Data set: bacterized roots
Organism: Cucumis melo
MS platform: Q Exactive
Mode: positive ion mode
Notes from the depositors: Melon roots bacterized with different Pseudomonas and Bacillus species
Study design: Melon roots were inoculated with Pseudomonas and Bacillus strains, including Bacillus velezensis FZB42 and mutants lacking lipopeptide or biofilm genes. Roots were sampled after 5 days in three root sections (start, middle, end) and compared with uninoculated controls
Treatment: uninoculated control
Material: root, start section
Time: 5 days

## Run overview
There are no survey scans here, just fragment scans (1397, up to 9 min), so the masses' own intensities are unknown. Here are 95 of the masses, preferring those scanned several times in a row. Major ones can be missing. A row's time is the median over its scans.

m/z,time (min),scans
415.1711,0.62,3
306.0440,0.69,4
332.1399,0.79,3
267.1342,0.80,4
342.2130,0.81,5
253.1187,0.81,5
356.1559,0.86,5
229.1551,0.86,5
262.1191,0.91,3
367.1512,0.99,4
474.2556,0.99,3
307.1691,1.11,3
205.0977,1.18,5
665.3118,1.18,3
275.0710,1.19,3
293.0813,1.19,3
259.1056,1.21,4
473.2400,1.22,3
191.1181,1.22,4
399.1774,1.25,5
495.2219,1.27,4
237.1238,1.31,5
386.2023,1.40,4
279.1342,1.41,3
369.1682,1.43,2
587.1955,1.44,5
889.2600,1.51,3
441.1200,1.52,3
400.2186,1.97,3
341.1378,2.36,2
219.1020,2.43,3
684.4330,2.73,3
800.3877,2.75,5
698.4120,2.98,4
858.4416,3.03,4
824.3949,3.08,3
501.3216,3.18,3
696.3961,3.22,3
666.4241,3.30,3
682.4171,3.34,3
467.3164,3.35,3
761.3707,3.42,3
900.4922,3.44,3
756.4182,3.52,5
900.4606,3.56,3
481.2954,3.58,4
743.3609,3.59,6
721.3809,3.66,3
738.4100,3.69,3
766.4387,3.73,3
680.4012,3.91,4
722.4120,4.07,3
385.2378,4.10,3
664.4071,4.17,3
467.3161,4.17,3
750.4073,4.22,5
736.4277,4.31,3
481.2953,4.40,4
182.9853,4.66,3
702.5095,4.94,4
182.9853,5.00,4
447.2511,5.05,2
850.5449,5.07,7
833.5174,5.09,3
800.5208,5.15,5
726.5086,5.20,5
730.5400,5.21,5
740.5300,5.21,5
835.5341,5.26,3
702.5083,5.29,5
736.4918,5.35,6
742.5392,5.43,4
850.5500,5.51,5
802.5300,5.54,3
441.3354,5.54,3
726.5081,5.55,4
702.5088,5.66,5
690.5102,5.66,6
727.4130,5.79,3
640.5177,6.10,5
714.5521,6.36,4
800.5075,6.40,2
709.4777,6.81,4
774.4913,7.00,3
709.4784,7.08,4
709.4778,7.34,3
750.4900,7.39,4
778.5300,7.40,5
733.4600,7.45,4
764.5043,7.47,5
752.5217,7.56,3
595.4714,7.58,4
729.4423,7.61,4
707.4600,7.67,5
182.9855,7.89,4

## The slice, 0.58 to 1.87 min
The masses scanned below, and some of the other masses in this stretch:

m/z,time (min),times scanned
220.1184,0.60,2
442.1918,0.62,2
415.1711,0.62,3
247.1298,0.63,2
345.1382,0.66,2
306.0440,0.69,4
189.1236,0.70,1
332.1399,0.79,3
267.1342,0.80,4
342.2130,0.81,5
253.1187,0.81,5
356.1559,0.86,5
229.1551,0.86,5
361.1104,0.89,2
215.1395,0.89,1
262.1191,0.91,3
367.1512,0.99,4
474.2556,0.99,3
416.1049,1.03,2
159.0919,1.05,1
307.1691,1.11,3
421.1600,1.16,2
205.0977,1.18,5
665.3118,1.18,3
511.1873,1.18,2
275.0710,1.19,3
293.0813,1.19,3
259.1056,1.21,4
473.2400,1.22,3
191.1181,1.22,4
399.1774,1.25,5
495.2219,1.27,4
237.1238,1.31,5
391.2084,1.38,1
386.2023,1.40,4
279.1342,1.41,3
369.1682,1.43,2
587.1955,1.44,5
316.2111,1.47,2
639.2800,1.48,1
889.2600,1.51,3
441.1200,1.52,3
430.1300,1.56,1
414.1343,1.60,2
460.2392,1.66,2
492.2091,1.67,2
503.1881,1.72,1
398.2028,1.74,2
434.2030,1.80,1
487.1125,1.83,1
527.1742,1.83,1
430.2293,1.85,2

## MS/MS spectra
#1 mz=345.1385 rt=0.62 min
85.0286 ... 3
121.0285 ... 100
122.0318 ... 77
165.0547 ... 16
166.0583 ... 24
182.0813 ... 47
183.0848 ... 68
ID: Ion formula probably C15H22NO8+. What was isolated is the M+1 isotope of that ion.

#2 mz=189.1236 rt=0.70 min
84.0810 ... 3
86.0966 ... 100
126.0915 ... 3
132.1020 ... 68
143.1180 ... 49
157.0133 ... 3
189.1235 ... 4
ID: C8H17N2O3+; most likely C8H16N2O3 as [M+H]+. No structure assigned. Likely class: Carboxylic acids and derivatives.
Peak assignments:
- 86.0966: C5H12N+
- 132.1020: C6H14NO2+ (C2H3NO lost)
- 143.1180: C7H15N2O+ (CH2O2 lost)
- 189.1235: precursor
Chance of each structure for C8H16N2O3 [M+H]+:
- Gly-Ile, CCC(C)C(NC(=O)CN)C(=O)O: 0.15
- Gly-Leu, CC(C)CC(NC(=O)CN)C(=O)O: 0.12
- not listed: 0.73

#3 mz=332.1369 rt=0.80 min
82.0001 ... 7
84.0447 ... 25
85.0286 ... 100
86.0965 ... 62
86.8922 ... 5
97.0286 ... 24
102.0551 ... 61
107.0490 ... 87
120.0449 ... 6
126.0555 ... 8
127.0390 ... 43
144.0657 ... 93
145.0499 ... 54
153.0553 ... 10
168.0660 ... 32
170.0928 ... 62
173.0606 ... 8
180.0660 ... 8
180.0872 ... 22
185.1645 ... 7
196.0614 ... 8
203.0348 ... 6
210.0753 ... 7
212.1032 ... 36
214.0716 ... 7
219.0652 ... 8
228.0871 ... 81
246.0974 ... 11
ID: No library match. No formula scored well. Low-mass fragments fit 168.0660 C8H10NO3+, 153.0553 C8H9O3+, 144.0657 C6H10NO3+, 127.0390 C6H7O3+, 126.0555 C6H8NO2+, 102.0551 C4H8NO2+, 97.0286 C5H5O2+, 86.0965 C5H12N+, 85.0286 C4H5O2+, 84.0447 C4H6NO+. Commonly read as 86.0965 (leucine or isoleucine immonium), 84.0447 (glutamate or glutamine fragment), though other structures fit.

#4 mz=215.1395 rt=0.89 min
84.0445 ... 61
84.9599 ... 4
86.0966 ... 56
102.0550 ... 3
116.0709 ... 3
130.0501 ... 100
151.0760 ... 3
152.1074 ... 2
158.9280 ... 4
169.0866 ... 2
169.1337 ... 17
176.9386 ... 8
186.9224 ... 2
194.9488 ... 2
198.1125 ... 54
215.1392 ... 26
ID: C10H19N2O3+; most likely C10H18N2O3 as [M+H]+. No structure assigned. Likely class: Carboxylic acids and derivatives.
Peak assignments:
- 84.0445: C4H6NO+
- 86.0966: C5H12N+
- 130.0501: C5H8NO3+ (C5H11N lost)
- 169.1337: C9H17N2O+ (CH2O2 lost)
- 198.1125: C10H16NO3+ (NH3 lost)
- 215.1392: precursor
Chance of each structure for C10H18N2O3 [M+H]+:
- 5-amino-5-oxo-2-(pent-1-enylamino)pentanoic acid, CCCC=CNC(CCC(N)=O)C(=O)O: 0.04
- CC(C)=CCNC(CCC(N)=O)C(=O)O (in silico): 0.04
- 2-amino-5-(cyclopentylamino)-5-oxopentanoic acid, NC(CCC(=O)NC1CCCC1)C(=O)O: 0.03
- not listed: 0.89

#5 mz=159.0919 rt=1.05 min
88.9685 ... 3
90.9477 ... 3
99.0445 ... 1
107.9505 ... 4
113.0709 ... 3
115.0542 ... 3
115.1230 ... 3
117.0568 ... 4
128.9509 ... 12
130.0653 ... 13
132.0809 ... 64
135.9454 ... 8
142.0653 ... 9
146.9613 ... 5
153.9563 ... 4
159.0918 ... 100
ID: Ion formula C10H11N2+; adduct and structure open.
Peak assignments:
- 115.0542: C9H7+ (CH4N2 lost)
- 130.0653: C9H8N+ (CH3N lost)
- 132.0809: C9H10N+ (HCN lost)
- 142.0653: C10H8N+ (NH3 lost)
- 159.0918: precursor

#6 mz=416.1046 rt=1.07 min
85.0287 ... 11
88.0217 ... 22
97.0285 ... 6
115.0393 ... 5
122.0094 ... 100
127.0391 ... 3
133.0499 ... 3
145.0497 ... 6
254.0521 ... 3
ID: C14H26NO9S2+; most likely C14H25NO9S2 as [M+H]+. No structure assigned. Likely class: Organooxygen compounds.
Peak assignments:
- 85.0287: C4H5O2+
- 88.0217: C3H6NS+
- 97.0285: C5H5O2+
- 115.0393: C5H7O3+
- 145.0497: C6H9O4+

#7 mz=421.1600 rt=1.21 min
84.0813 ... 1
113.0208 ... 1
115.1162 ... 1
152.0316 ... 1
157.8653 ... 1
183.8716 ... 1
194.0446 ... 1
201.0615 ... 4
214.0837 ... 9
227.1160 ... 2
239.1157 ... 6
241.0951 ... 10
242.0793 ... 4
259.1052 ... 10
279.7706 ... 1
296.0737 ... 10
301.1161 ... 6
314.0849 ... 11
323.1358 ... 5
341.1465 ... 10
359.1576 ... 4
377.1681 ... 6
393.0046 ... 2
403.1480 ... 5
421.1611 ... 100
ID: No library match. Formula candidates: C18H26N2NaO8+ 0.09. Precursor loses H2O to 403.1480, C6H12O6 to 241.0951. Low-mass fragments fit 84.0813 C5H10N+.

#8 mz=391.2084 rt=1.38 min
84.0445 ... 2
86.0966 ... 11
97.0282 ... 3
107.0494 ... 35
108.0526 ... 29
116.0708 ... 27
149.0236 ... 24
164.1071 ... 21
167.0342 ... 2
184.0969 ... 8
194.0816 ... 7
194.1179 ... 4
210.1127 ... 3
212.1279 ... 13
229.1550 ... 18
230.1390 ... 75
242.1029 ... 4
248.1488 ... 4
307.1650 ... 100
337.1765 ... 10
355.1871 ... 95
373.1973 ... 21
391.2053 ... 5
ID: C17H31N2O8+; most likely C17H30N2O8 as [M+H]+. No structure assigned. Likely class: Carboxylic acids and derivatives.
Peak assignments:
- 86.0966: C5H12N+
- 107.0494: C7H7O+
- 116.0708: C5H10NO2+
- 149.0236: C8H5O3+
- 164.1071: C10H14NO+
- 184.0969: C9H14NO3+
- 194.0816: C10H12NO3+
- 212.1279: C11H18NO3+
- 229.1550: C11H21N2O3+
- 230.1390: C11H20NO4+
- 242.1029: C11H16NO5+
- 248.1488: C11H22NO5+
- 307.1650: C16H23N2O4+
- 337.1765: C17H25N2O5+ (3 H2O lost)
- 355.1871: C17H27N2O6+ (2 H2O lost)
- 373.1973: C17H29N2O7+ (H2O lost)
- 391.2053: precursor
Chance of each structure for C17H30N2O8 [M+H]+:
- CC(C)CC(NCC(=O)C(O)C(O)C(O)CO)C(=O)N1CCCC1C(=O)O (in silico): 0.15
- not listed: 0.85

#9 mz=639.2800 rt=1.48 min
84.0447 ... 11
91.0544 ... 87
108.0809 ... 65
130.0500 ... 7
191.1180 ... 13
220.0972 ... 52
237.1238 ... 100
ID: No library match. No formula scored well. Low-mass fragments fit 130.0500 C5H8NO3+, 108.0809 C7H10N+, 91.0544 C7H7+, 84.0447 C4H6NO+. Commonly read as 91.0544 (benzyl or tropylium), though other structures fit.

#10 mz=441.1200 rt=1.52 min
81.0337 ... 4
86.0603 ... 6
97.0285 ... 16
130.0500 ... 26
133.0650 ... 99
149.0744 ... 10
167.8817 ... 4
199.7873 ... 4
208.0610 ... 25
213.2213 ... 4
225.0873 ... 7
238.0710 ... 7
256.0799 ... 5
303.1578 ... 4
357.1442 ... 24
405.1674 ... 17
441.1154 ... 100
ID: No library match. No formula scored well. Low-mass fragments fit 130.0500 C5H8NO3+, 97.0285 C5H5O2+, 86.0603 C4H8NO+.

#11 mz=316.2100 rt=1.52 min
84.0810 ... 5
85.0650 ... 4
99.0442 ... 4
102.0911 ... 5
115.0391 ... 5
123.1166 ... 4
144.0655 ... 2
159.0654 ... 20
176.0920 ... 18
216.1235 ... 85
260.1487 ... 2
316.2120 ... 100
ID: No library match. No formula scored well. Low-mass fragments fit 115.0391 C5H7O3+, 84.0810 C5H10N+.

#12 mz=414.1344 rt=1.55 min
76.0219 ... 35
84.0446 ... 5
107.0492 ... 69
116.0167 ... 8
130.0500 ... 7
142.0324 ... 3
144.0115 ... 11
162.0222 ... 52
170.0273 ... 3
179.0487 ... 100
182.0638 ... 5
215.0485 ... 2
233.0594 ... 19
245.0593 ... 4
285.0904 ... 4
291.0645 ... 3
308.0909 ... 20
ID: Tentatively S-(4-Hydroxybenzyl)glutathione, NC(CCC(=O)NC(CSCc1ccc(O)cc1)C(=O)NCC(=O)O)C(=O)O or a related isomer (C17H23N3O7S, [M+H]+). Likely class: Carboxylic acids and derivatives.
Peak assignments:
- 76.0219: C2H6NS+
- 84.0446: C4H6NO+
- 107.0492: C7H7O+
- 116.0167: C4H6NOS+
- 130.0500: C5H8NO3+
- 144.0115: C5H6NO2S+
- 162.0222: C5H8NO3S+
- 182.0638: C9H12NOS+
- 245.0593: C9H13N2O4S+
- 285.0904: C12H17N2O4S+
- 308.0909: C10H18N3O6S+
Chance of each structure for C17H23N3O7S [M+H]+:
- S-(4-Hydroxybenzyl)glutathione, NC(CCC(=O)NC(CSCc1ccc(O)cc1)C(=O)NCC(=O)O)C(=O)O: 0.17
- NC(CCC(=O)NC(CSCc1ccccc1O)C(=O)NCC(=O)O)C(=O)O: 0.03
- not listed: 0.80

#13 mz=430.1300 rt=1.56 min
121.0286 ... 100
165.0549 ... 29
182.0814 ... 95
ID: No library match. Formula candidates: C25H20NO6+ 0.41.

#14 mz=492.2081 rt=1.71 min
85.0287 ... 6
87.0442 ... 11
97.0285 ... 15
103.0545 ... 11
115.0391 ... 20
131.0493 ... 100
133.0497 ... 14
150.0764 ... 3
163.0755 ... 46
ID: C21H34NO12+; most likely C21H30O12 as [M+NH4]+. No structure assigned.
Peak assignments:
- 85.0287: C4H5O2+
- 87.0442: C4H7O2+
- 97.0285: C5H5O2+
- 103.0545: C8H7+
- 115.0391: C5H7O3+
- 131.0493: C9H7O+
- 133.0497: C5H9O4+
- 163.0755: C10H11O2+
Chance of each structure for C21H30O12 [M+NH4]+:
- COc1cc(C=CCO)ccc1OC1OC(CO)C(O)C(OC2OCC(O)(CO)C2O)C1O: 0.06
- COc1cc(C=CCOC2OC(COC3OCC(O)(CO)C3O)C(O)C(O)C2O)ccc1O: 0.04
- COc1cc(C=CCO)ccc1OC1OC(COC2OCC(O)(CO)C2O)C(O)C(O)C1O: 0.04
- not listed: 0.86

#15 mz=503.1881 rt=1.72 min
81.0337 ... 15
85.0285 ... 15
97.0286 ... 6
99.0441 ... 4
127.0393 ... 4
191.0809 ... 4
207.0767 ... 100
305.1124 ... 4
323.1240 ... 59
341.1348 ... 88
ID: C21H31N2O12+; most likely C21H30N2O12 as [M+H]+. No structure assigned.
Peak assignments:
- 81.0337: C5H5O+
- 85.0285: C4H5O2+
- 97.0286: C5H5O2+
- 99.0441: C5H7O2+
- 127.0393: C6H7O3+
- 207.0767: C10H11N2O3+
- 323.1240: C15H19N2O6+
- 341.1348: C15H21N2O7+

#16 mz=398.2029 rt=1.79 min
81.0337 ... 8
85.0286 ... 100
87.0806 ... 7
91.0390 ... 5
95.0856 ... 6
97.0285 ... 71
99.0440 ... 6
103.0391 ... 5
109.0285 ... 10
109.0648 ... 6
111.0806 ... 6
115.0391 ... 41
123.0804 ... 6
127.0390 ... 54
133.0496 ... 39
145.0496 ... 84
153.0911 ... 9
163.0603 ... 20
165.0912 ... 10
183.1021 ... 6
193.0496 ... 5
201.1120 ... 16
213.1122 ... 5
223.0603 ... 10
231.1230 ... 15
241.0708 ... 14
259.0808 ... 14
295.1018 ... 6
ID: Tentatively C=C(C)CCOC1OC(COC2OCC(O)C(O)C2O)C(O)C(O)C1O or a related isomer (C16H28O10, [M+NH4]+). Likely class: Fatty Acyls.
Peak assignments:
- 81.0337: C5H5O+
- 85.0286: C4H5O2+
- 87.0806: C5H11O+
- 91.0390: C3H7O3+
- 95.0856: C7H11+
- 97.0285: C5H5O2+
- 99.0440: C5H7O2+
- 103.0391: C4H7O3+
- 109.0285: C6H5O2+
- 109.0648: C7H9O+
- 111.0806: C7H11O+
- 115.0391: C5H7O3+
- 123.0804: C8H11O+
- 127.0390: C6H7O3+
- 133.0496: C5H9O4+
- 145.0496: C6H9O4+
- 153.0911: C9H13O2+
- 163.0603: C6H11O5+
- 165.0912: C10H13O2+
- 183.1021: C10H15O3+
- 193.0496: C10H9O4+
- 201.1120: C10H17O4+
- 213.1122: C11H17O4+
- 231.1230: C11H19O5+
- 295.1018: C11H19O9+
Chance of each structure for C16H28O10 [M+NH4]+:
- C=C(C)CCOC1OC(COC2OCC(O)C(O)C2O)C(O)C(O)C1O: 0.08
- C=C(C)CCOC1OC(COC2OC(CO)C(O)C2O)C(O)C(O)C1O: 0.05
- CCC=CCOC1OC(COC2OCC(O)C(O)C2O)C(O)C(O)C1O: 0.05
- not listed: 0.82

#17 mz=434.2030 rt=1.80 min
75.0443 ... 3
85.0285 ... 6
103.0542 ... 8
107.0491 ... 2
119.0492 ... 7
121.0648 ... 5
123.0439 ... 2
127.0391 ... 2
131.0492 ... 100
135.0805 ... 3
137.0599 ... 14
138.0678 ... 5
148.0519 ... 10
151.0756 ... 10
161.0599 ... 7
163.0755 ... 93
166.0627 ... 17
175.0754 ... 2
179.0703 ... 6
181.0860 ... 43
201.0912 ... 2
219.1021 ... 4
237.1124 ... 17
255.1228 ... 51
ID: Tentatively COc1cc(C=CCO)ccc1OC(CO)COC1OC(CO)C(O)C(O)C1O or a related isomer (C19H28O10, [M+NH4]+).
Peak assignments:
- 85.0285: C4H5O2+
- 103.0542: C8H7+
- 119.0492: C8H7O+
- 121.0648: C8H9O+
- 131.0492: C9H7O+
- 137.0599: C8H9O2+
- 148.0519: C9H8O2+•
- 151.0756: C9H11O2+
- 161.0599: C10H9O2+
- 163.0755: C10H11O2+
- 166.0627: C9H10O3+•
- 179.0703: C10H11O3+
- 181.0860: C10H13O3+
- 237.1124: C13H17O4+
- 255.1228: C13H19O5+
Chance of each structure for C19H28O10 [M+NH4]+:
- COc1cc(C=CCO)ccc1OC(CO)COC1OC(CO)C(O)C(O)C1O: 0.28
- COc1cc(C=CCOC(CO)COC2OC(CO)C(O)C(O)C2O)ccc1O: 0.13
- not listed: 0.59

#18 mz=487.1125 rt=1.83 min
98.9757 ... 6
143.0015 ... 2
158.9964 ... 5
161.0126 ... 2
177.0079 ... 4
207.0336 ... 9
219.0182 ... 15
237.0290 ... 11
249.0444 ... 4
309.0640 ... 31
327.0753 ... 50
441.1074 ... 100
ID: Reads as metal adduct ion.

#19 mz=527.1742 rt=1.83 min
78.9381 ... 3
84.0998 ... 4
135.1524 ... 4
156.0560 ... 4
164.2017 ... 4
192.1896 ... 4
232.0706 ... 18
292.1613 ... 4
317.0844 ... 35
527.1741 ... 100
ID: Ion formula C22H32NaO13+; adduct and structure open.
Peak assignments:
- 232.0706: C11H13NaO4+•
- 317.0844: C11H18NaO9+
- 527.1741: precursor
Chance of each structure for C22H32O13 [M+Na]+:
- Tinosinen, COc1cc(C=CCO)cc(OC)c1OC1OC(CO)C(O)C(OC2OCC(O)(CO)C2O)C1O: 0.17
- COc1cc(C=CCO)cc(OC)c1OC1OC(CO)C(O)C(O)C1OC1OCC(O)(CO)C1O: 0.16
- COc1cc(C=CCO)cc(OC)c1OC1OCC(O)(COC2OC(CO)C(O)C(O)C2O)C1O: 0.15
- COc1cc(C=CCO)cc(OC2OC(CO)C(O)C(O)C2OC2OCC(O)(CO)C2O)c1OC: 0.06
- COc1cc(C=CCO)cc(OC)c1OC1OC(CO)C(O)C(OC2OCC(O)(OC)C2O)C1O: 0.05
- not listed: 0.41

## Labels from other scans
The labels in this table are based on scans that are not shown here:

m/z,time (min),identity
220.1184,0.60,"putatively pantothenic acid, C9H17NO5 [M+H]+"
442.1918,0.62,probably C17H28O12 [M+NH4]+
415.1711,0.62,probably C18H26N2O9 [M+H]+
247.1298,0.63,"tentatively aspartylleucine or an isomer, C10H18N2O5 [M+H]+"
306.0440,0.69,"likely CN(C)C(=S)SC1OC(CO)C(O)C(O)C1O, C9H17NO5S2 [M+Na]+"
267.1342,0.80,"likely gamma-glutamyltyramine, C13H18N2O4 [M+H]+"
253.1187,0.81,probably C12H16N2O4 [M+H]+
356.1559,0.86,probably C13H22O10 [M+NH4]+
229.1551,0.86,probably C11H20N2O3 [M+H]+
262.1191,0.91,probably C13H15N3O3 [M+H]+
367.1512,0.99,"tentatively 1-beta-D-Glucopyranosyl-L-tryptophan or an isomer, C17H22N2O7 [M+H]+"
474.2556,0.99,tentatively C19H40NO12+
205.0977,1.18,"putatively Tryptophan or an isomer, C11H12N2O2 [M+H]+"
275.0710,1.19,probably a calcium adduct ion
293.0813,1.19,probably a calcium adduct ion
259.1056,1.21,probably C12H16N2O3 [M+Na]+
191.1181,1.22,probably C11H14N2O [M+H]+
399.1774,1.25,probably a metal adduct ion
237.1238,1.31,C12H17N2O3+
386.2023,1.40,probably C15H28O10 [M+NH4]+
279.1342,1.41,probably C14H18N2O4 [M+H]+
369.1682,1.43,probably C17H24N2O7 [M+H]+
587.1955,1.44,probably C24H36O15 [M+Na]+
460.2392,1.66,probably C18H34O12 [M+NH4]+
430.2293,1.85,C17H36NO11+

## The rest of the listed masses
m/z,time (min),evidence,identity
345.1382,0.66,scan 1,perhaps an isotope peak of C15H22NO8+
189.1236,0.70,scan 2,probably C8H16N2O3 [M+H]+
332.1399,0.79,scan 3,unassigned
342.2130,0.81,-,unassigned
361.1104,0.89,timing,probably [M+Na]+ of the molecule that gives 356.1559 (C13H22O10)
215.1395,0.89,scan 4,probably C10H18N2O3 [M+H]+
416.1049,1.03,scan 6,probably C14H25NO9S2 [M+H]+
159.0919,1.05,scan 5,C10H11N2+
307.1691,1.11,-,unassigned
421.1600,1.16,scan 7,unassigned
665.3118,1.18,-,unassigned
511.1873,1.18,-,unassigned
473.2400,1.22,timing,probably [2M+H]+ of the molecule that gives 259.1056 (C12H16N2O3)
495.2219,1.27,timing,probably [2M+Na]+ of the molecule that gives 259.1056 (C12H16N2O3)
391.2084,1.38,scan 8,probably C17H30N2O8 [M+H]+
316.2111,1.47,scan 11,unassigned
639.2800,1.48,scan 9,unassigned
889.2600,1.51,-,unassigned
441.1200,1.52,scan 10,unassigned
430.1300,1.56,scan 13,unassigned
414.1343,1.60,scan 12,"tentatively S-(4-Hydroxybenzyl)glutathione or an isomer, C17H23N3O7S [M+H]+"
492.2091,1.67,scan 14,probably C21H30O12 [M+NH4]+
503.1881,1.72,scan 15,probably C21H30N2O12 [M+H]+
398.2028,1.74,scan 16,"tentatively C=C(C)CCOC1OC(COC2OCC(O)C(O)C2O)C(O)C(O)C1O or an isomer, C16H28O10 [M+NH4]+"
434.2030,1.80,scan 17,"tentatively COc1cc(C=CCO)ccc1OC(CO)COC1OC(CO)C(O)C(O)C1O or an isomer, C19H28O10 [M+NH4]+"
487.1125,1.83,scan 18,probably a metal adduct ion
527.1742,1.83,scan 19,C22H32NaO13+

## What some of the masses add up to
- At 0.86 min, 2 masses probably come from one molecule, C13H22O10: 356.1559 [M+NH4]+ and 361.1104 [M+Na]+.
- At 1.21 min, 3 masses probably come from one molecule, C12H16N2O3: 259.1056 [M+Na]+, 473.2400 [2M+H]+ and 495.2219 [2M+Na]+.